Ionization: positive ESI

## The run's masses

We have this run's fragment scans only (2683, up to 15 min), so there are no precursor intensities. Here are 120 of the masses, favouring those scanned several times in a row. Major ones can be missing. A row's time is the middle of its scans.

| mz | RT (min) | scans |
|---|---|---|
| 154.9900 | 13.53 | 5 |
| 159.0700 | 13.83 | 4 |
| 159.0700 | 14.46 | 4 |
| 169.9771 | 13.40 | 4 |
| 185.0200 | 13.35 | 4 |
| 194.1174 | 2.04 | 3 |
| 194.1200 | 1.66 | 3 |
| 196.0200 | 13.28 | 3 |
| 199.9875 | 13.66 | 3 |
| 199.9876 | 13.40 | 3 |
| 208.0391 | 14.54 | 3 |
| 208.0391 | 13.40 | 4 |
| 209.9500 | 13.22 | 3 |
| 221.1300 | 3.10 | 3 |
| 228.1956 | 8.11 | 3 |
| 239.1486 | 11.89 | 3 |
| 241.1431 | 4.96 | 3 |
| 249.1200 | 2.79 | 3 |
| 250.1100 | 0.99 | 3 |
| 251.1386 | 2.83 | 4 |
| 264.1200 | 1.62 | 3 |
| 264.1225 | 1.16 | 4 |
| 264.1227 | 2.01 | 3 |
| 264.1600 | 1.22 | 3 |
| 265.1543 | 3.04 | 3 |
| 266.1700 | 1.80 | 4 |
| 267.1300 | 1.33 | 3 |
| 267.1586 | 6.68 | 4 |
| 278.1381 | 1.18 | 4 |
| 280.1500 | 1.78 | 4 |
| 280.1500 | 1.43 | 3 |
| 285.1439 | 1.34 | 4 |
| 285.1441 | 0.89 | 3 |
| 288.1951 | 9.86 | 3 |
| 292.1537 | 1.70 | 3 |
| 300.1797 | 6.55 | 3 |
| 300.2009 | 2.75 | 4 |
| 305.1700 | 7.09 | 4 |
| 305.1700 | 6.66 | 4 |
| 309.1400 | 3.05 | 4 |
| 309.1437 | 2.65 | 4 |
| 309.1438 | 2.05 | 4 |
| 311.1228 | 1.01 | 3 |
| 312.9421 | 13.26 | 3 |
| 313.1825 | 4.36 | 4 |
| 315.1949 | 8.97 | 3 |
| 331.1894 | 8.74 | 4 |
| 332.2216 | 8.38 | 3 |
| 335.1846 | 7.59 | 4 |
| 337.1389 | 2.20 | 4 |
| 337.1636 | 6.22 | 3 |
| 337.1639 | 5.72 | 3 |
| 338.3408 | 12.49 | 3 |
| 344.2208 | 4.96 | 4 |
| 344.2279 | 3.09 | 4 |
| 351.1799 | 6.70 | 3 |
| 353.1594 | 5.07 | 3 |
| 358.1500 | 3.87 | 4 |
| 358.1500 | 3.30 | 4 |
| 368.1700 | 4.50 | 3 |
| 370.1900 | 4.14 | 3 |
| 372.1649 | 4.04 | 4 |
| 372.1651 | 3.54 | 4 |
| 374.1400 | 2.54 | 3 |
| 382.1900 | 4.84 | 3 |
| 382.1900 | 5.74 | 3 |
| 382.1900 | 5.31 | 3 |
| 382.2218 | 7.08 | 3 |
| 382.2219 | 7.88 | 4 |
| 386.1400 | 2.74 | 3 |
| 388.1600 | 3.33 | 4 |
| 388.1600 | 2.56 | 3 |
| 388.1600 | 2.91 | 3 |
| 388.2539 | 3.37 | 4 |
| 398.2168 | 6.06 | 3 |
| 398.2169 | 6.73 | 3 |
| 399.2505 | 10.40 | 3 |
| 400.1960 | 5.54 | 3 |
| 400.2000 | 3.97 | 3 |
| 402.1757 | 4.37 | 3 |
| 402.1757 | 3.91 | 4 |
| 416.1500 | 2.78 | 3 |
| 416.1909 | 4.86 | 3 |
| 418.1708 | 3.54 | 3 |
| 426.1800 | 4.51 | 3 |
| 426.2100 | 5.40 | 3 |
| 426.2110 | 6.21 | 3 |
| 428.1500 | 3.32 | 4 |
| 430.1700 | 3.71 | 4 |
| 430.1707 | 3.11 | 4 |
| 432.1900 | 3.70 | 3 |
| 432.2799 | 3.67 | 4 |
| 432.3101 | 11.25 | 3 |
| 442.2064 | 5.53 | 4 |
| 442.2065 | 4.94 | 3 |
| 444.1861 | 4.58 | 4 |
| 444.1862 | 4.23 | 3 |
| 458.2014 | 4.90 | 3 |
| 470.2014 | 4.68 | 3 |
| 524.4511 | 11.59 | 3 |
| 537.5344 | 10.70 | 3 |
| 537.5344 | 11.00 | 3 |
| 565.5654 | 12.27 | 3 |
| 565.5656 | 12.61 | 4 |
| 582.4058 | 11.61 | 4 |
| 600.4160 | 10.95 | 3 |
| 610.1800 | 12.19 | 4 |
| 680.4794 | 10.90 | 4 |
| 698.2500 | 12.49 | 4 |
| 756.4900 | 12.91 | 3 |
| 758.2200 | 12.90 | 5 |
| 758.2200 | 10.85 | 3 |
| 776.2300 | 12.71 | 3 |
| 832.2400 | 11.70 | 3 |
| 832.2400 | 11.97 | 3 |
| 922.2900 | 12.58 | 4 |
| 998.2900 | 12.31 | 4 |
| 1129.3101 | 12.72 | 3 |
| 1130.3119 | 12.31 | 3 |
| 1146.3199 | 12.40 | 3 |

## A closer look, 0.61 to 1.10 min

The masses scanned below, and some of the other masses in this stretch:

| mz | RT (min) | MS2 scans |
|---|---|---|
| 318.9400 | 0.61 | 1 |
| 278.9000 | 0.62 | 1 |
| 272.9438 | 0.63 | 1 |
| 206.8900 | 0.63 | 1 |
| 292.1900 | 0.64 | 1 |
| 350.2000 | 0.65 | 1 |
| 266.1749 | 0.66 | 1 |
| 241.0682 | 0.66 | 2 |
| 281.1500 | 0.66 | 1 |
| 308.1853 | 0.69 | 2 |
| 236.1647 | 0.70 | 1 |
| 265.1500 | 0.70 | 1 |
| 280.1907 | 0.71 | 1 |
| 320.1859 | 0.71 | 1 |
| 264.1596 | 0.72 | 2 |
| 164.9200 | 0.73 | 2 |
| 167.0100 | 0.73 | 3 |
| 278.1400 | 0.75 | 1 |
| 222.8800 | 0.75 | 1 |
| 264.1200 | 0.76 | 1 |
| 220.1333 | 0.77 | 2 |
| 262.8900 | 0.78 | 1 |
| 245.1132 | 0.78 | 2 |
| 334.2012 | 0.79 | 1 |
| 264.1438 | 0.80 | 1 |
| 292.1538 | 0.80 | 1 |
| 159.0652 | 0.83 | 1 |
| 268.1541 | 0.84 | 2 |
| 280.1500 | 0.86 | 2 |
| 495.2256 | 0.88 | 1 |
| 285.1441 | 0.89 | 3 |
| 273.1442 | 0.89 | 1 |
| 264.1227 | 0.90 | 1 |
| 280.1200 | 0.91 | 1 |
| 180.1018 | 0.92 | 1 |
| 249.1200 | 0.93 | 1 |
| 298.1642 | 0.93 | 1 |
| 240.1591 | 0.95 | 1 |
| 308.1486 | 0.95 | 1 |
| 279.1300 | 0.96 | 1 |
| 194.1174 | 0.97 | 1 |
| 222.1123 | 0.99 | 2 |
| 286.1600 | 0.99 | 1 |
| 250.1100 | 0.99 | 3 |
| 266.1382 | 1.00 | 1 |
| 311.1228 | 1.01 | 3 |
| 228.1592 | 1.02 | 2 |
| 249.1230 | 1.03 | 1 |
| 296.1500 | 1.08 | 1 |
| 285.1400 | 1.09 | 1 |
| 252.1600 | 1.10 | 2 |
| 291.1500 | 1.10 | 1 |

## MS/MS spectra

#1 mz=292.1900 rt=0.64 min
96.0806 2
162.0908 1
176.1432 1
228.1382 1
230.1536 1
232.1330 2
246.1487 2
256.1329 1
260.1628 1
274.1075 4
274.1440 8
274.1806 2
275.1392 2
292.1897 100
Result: Neutral losses: CH4O to 260.1628, C2H6O to 246.1487. Fragments with one fitting formula: 96.0806 C6H10N+. Formula: undetermined. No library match.

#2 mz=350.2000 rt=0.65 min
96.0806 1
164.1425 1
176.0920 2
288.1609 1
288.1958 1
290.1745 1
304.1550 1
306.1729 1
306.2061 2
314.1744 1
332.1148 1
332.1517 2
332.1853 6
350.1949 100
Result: Fragments with one fitting formula: 164.1425 C11H18N+, 96.0806 C6H10N+. Formula: undetermined. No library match.

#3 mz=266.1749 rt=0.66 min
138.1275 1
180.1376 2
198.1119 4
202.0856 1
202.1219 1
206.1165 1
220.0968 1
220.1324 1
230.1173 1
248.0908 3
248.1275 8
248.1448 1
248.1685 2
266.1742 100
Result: Composition C15H24NO3+; not identified further. A better scan would help confirm this.

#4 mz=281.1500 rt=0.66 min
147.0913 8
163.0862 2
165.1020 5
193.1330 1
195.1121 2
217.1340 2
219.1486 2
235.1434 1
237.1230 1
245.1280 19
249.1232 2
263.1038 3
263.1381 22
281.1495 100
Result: Composition C14H21N2O4+; not identified further.
Peak formulas, by exact mass: 281.1495 = precursor | 263.1381 = C14H19N2O3+ (H2O lost) | 249.1232 = C13H17N2O3+ (CH4O lost) | 245.1280 = C14H17N2O2+ (2 H2O lost) | 237.1230 = C12H17N2O3+ (C2H4O lost) | 235.1434 = C13H19N2O2+ (CH2O2 lost) | 219.1486 = C13H19N2O+ (CH2O3 lost) | 217.1340 = C13H17N2O+ (CH2O2 + H2O lost) | 195.1121 = C10H15N2O2+ (C4H6O2 lost) | 193.1330 = C11H17N2O+ (C3H4O3 lost) | 165.1020 = C9H13N2O+ | 163.0862 = C9H11N2O+ | 147.0913 = C9H11N2+

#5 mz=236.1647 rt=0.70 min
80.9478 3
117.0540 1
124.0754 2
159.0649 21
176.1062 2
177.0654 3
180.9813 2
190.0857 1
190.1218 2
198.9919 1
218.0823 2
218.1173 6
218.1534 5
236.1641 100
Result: Ion formula probably C14H22NO2+. A better scan would help confirm this.

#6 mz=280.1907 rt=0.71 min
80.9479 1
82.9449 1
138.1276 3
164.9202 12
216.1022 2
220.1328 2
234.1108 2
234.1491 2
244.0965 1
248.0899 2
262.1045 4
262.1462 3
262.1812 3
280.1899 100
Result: Ion formula probably C16H26NO3+. This spectrum alone may not be enough to confirm it.

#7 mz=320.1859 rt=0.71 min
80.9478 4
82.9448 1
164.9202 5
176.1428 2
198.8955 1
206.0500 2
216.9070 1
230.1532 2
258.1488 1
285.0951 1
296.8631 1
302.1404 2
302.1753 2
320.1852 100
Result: Ion formula probably C18H26NO4+. A better scan would help confirm this.

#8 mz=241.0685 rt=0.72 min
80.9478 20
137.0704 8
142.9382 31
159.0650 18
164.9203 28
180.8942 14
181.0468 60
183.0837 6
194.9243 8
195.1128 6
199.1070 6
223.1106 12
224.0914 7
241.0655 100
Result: Neutral losses: C2H4O2 to 181.0468. Fragments with one fitting formula: 159.0650 C7H11O4+, 137.0704 C7H9N2O+. Formula: undetermined. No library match.

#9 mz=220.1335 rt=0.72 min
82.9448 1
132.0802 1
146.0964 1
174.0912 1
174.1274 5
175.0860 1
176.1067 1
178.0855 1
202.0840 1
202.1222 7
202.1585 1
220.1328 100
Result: Composition C13H18NO2+; not identified further.
Peak formulas, by exact mass: 220.1328 = precursor | 202.1222 = C13H16NO+ (H2O lost) | 178.0855 = C10H12NO2+ (C3H6 lost) | 176.1067 = C11H14NO+ (C2H4O lost) | 174.1274 = C12H16N+ (CH2O2 lost) | 174.0912 = C11H12NO+ (C2H6O lost) | 146.0964 = C10H12N+ (C3H6O2 lost) | 132.0802 = C9H10N+ (C4H8O2 lost)

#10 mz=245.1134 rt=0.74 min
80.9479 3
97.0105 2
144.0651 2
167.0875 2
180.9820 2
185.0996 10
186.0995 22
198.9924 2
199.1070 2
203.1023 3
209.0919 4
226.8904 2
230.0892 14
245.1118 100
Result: Likely Palythine, COC1=C(NCC(=O)O)CC(O)(CO)CC1=N (C10H16N2O5, [M+H]+). Class: Carboxylic acids and derivatives.
Peak formulas, by exact mass: 245.1118 = precursor | 230.0892 = C9H14N2O5+• | 209.0919 = C10H13N2O3+ (2 H2O lost) | 203.1023 = C8H15N2O4+ (C2H2O lost) | 199.1070 = C9H15N2O3+ (CH2O2 lost) | 144.0651 = C6H10NO3+
Structure candidates for C10H16N2O5 [M+H]+, most likely first: Palythine, COC1=C(NCC(=O)O)CC(O)(CO)CC1=N, p=0.74 | not listed, p=0.26

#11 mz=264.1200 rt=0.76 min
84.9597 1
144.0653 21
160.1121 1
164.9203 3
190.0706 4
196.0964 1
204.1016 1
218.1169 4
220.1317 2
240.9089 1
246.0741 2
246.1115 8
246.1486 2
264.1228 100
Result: Likely formula C14H17NO4 ([M+H]+, ion C14H18NO4+).
Peak formulas, by exact mass: 264.1228 = precursor | 246.1115 = C14H16NO3+ (H2O lost) | 218.1169 = C13H16NO2+ (CH2O2 lost) | 204.1016 = C12H14NO2+ (C2H4O2 lost) | 196.0964 = C10H14NO3+ (C4H4O lost) | 160.1121 = C11H14N+ | 144.0653 = C6H10NO3+
Structure candidates for C14H17NO4 [M+H]+, most likely first: 2-morpholin-4-yl-4-oxo-4-phenylbutanoic acid, O=C(CC(C(=O)O)N1CCOCC1)c1ccccc1, p=0.32 | not listed, p=0.68

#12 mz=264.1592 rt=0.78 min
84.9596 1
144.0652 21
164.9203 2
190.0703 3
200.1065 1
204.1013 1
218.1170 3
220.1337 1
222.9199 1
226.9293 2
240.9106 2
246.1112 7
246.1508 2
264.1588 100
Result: Ion formula probably C15H22NO3+. A better scan would help confirm this.
Peak formulas, by exact mass: 264.1588 = precursor | 220.1337 = C13H18NO2+ (C2H4O lost) | 218.1170 = C13H16NO2+ (C2H6O lost) | 204.1013 = C12H14NO2+ (C3H8O lost) | 200.1065 = C13H14NO+ | 144.0652 = C6H10NO3+

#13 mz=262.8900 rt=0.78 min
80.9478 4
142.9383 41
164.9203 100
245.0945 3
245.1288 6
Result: Reads as inorganic or metal-containing ion. A better scan would help confirm this.

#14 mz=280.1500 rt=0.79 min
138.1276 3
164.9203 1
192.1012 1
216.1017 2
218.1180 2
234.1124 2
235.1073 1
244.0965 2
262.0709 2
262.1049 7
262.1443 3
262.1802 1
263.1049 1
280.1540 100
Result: Fragments with one fitting formula: 138.1276 C9H16N+. Formula: undetermined. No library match.

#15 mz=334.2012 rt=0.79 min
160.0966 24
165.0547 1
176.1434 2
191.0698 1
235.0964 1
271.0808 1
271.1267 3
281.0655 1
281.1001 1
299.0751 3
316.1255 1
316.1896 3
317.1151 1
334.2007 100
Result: Ion formula probably C19H28NO4+.
Peak formulas, by exact mass: 334.2007 = precursor | 316.1896 = C19H26NO3+ (H2O lost) | 176.1434 = C12H18N+ | 160.0966 = C7H14NO3+

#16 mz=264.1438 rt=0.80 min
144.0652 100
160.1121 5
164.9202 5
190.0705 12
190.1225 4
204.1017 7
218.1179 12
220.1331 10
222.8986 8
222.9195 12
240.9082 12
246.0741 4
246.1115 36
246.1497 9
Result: Reads as inorganic or metal-containing ion. A better scan would help confirm this.

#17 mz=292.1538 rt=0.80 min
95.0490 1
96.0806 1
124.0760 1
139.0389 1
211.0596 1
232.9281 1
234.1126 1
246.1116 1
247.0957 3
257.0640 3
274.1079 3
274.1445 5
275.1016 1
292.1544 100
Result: Likely formula C16H21NO4 ([M+H]+, ion C16H22NO4+).

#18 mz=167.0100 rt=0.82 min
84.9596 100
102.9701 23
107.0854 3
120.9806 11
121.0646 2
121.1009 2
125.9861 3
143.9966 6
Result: Likely calcium adduct ion: CaC3H8N2O2Na+.

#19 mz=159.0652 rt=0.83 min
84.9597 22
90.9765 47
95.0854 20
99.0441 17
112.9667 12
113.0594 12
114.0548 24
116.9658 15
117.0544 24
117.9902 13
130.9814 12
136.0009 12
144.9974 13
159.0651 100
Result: Composition C7H11O4+; not identified further. A better scan would help confirm this.

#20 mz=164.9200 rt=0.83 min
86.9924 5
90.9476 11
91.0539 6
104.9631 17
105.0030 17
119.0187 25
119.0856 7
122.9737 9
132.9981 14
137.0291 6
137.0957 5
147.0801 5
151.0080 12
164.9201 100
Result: Formula: undetermined. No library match.

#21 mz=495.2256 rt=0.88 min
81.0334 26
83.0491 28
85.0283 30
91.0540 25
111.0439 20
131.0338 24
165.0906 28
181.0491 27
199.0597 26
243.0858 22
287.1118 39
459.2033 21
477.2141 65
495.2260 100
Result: Neutral losses: H2O to 477.2141, 2 H2O to 459.2033. Ranked ion formulas (unconfirmed): C22H39O10S+, score 0.89. If C22H39O10S+: peaks explained: 477.2141 C22H37O9S+, 459.2033 C22H35O8S+, 287.1118 C13H19O7+, 243.0858 C11H15O6+, 199.0597 C9H11O5+, 181.0491 C9H9O4+, 165.0906 C10H13O2+, 131.0338 C5H7O4+, 111.0439 C6H7O2+, 91.0540 C7H7+, 85.0283 C4H5O2+, 83.0491 C5H7O+, 81.0334 C5H5O+. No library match.

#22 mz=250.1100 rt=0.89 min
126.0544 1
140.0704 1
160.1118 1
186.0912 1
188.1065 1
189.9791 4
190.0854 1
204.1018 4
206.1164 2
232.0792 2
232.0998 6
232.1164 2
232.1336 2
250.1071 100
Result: Ion formula probably C13H16NO4+.
Peak formulas, by exact mass: 250.1071 = precursor | 206.1164 = C12H16NO2+ (CO2 lost) | 204.1018 = C12H14NO2+ (CH2O2 lost) | 190.0854 = C11H12NO2+ (C2H4O2 lost) | 188.1065 = C12H14NO+ (CH2O3 lost) | 186.0912 = C12H12NO+ (CH2O2 + H2O lost) | 160.1118 = C11H14N+ (C2H2O4 lost) | 140.0704 = C7H10NO2+ | 126.0544 = C6H8NO2+

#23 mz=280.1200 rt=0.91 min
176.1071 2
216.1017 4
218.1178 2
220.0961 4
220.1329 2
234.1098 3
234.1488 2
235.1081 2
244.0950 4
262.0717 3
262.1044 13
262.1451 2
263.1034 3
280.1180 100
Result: Ion formula probably C14H18NO5+.

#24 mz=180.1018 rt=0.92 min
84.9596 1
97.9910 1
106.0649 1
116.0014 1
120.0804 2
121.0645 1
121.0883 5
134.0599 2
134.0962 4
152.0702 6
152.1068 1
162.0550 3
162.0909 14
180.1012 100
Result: Composition C10H14NO2+; not identified further.
Peak formulas, by exact mass: 180.1012 = precursor | 162.0909 = C10H12NO+ (H2O lost) | 152.1068 = C9H14NO+ (CO lost) | 152.0702 = C8H10NO2+ (C2H4 lost) | 134.0962 = C9H12N+ (CH2O2 lost) | 134.0599 = C8H8NO+ (C2H6O lost) | 121.0645 = C8H9O+ (C2H5NO lost) | 120.0804 = C8H10N+ (C2H4O2 lost) | 106.0649 = C7H8N+ (C3H6O2 lost)

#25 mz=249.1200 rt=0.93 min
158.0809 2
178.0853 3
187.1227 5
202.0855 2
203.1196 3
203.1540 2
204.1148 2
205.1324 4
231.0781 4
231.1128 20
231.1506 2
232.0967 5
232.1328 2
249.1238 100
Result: Fragments with one fitting formula: 158.0809 C7H12NO3+. Formula: undetermined. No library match.

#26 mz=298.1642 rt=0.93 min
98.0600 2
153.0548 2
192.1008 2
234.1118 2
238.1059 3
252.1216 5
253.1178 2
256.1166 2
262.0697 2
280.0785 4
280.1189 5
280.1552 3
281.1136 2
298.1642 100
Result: Composition C15H24NO5+; not identified further.
Peak formulas, by exact mass: 298.1642 = precursor | 256.1166 = C12H18NO5+ (C3H6 lost) | 252.1216 = C13H18NO4+ (C2H6O lost) | 238.1059 = C12H16NO4+ (C3H8O lost) | 234.1118 = C13H16NO3+ | 192.1008 = C11H14NO2+ | 153.0548 = C8H9O3+ | 98.0600 = C5H8NO+

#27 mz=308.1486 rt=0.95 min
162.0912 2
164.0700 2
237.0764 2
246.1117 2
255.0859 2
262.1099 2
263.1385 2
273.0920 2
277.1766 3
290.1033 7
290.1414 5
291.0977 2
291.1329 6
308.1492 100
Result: Ion formula probably C16H22NO5+. This spectrum alone may not be enough to confirm it.

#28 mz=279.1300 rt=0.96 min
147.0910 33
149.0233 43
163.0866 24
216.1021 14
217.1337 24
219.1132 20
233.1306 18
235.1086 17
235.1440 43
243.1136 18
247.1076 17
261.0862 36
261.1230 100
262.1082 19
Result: Formula: undetermined. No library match.

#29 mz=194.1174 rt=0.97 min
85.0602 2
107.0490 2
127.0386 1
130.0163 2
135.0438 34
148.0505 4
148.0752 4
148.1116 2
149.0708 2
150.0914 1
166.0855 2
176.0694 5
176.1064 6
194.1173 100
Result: Likely formula C11H15NO2 ([M+H]+, ion C11H16NO2+).
Peak formulas, by exact mass: 194.1173 = precursor | 176.1064 = C11H14NO+ (H2O lost) | 166.0855 = C9H12NO2+ (C2H4 lost) | 148.1116 = C10H14N+ (CH2O2 lost) | 148.0752 = C9H10NO+ (C2H6O lost) | 135.0438 = C8H7O2+ (C3H9N lost) | 107.0490 = C7H7O+ (C4H9NO lost)
Structure candidates for C11H15NO2 [M+H]+, most likely first: 2-phenyl-2-(propylamino)acetic acid, CCCNC(C(=O)O)c1ccccc1, p=0.13 | 2-phenyl-2-(trimethylazaniumyl)acetate, C[N+](C)(C)C(C(=O)[O-])c1ccccc1, p=0.07 | not listed, p=0.80

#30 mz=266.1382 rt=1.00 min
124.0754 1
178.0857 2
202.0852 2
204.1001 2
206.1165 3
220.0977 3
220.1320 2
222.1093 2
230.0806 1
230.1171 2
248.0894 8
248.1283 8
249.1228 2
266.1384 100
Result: Composition C14H20NO4+; not identified further.
Peak formulas, by exact mass: 266.1384 = precursor | 248.1283 = C14H18NO3+ (H2O lost) | 230.1171 = C14H16NO2+ (2 H2O lost) | 220.1320 = C13H18NO2+ (CH2O2 lost) | 206.1165 = C12H16NO2+ (C2H4O2 lost) | 202.0852 = C12H12NO2+ | 178.0857 = C10H12NO2+ (C4H8O2 lost) | 124.0754 = C7H10NO+

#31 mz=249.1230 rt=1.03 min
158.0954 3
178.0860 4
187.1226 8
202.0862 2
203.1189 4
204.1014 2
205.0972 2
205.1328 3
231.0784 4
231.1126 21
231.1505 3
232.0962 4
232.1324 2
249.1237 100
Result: Composition C13H17N2O3+; not identified further.
Peak formulas, by exact mass: 249.1237 = precursor | 232.0962 = C13H14NO3+ (NH3 lost) | 231.1126 = C13H15N2O2+ (H2O lost) | 205.1328 = C12H17N2O+ (CO2 lost) | 205.0972 = C11H13N2O2+ (C2H4O lost) | 204.1014 = C12H14NO2+ (CH3NO lost) | 202.0862 = C12H12NO2+ (CH5NO lost) | 187.1226 = C12H15N2+ (CH2O3 lost) | 178.0860 = C10H12NO2+ (C3H5NO lost) | 158.0954 = C11H12N+ (C2H5NO3 lost)

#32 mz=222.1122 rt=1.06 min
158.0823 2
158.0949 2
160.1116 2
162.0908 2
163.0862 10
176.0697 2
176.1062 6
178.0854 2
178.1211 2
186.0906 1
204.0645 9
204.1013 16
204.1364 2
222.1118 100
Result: Composition C12H16NO3+; not identified further.
Peak formulas, by exact mass: 222.1118 = precursor | 204.1013 = C12H14NO2+ (H2O lost) | 186.0906 = C12H12NO+ (2 H2O lost) | 178.0854 = C10H12NO2+ (C2H4O lost) | 176.1062 = C11H14NO+ (CH2O2 lost) | 176.0697 = C10H10NO2+ (C2H6O lost) | 162.0908 = C10H12NO+ (C2H4O2 lost) | 160.1116 = C11H14N+ (CH2O3 lost)

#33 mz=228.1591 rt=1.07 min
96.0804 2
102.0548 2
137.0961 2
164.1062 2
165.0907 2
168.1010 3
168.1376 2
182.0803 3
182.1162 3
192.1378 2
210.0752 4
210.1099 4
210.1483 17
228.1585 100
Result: Composition C12H22NO3+; not identified further.
Peak formulas, by exact mass: 228.1585 = precursor | 210.1483 = C12H20NO2+ (H2O lost) | 192.1378 = C12H18NO+ (2 H2O lost) | 182.1162 = C10H16NO2+ (C2H6O lost) | 168.1376 = C10H18NO+ (C2H4O2 lost) | 168.1010 = C9H14NO2+ (C3H8O lost) | 165.0907 = C10H13O2+ | 164.1062 = C10H14NO+ | 137.0961 = C9H13O+ (C3H9NO2 lost) | 102.0548 = C4H8NO2+ | 96.0804 = C6H10N+

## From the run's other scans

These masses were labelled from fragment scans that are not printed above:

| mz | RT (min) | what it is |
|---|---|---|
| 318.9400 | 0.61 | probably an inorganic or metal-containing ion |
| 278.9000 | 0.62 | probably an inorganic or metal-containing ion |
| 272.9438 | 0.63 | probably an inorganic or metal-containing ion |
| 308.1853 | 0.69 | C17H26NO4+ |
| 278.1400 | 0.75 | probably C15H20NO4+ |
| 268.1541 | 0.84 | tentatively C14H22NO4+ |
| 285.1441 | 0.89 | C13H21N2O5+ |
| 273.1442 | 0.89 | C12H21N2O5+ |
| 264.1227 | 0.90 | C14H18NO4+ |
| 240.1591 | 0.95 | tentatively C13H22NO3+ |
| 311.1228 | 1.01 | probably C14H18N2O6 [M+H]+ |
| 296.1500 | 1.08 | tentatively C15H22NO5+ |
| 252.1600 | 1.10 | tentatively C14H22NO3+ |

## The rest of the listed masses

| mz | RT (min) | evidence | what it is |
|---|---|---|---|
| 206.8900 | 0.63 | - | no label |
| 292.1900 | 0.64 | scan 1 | no label |
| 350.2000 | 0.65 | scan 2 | no label |
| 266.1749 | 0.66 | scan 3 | probably C15H24NO3+ |
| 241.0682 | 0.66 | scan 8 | no label |
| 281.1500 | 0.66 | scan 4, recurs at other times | C14H21N2O4+ (perhaps background, or a peak's tail) |
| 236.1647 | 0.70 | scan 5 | tentatively C14H22NO2+ |
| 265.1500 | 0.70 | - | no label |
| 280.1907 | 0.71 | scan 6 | tentatively C16H26NO3+ |
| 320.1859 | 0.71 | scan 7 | tentatively C18H26NO4+ |
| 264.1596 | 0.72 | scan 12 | tentatively C15H22NO3+ |
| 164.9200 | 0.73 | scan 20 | no label |
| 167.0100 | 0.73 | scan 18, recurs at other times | probably a calcium adduct ion (perhaps background, or a peak's tail) |
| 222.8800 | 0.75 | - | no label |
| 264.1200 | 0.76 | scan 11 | probably C14H17NO4 [M+H]+ |
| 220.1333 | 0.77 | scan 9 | C13H18NO2+ |
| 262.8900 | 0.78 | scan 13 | probably an inorganic or metal-containing ion |
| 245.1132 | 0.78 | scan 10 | likely Palythine, C10H16N2O5 [M+H]+ |
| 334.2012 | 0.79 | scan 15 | tentatively C19H28NO4+ |
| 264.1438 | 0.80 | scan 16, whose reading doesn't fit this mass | no label |
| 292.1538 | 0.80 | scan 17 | probably C16H21NO4 [M+H]+ |
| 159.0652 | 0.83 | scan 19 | probably C7H11O4+ |
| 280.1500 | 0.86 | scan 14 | no label |
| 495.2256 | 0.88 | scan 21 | no label |
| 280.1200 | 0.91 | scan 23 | tentatively C14H18NO5+ |
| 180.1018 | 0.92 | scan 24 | C10H14NO2+ |
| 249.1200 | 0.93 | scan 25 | no label |
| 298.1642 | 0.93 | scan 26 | C15H24NO5+ |
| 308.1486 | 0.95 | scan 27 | tentatively C16H22NO5+ |
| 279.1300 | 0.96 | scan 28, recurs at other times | no label (perhaps background, or a peak's tail) |
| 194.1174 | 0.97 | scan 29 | probably C11H15NO2 [M+H]+ |
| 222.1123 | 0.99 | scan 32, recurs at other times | C12H16NO3+ (perhaps background, or a peak's tail) |
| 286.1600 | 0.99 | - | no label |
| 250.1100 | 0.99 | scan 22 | tentatively C13H16NO4+ |
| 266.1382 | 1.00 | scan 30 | C14H20NO4+ |
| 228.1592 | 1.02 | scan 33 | C12H22NO3+ |
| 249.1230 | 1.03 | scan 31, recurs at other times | C13H17N2O3+ (perhaps background, or a peak's tail) |
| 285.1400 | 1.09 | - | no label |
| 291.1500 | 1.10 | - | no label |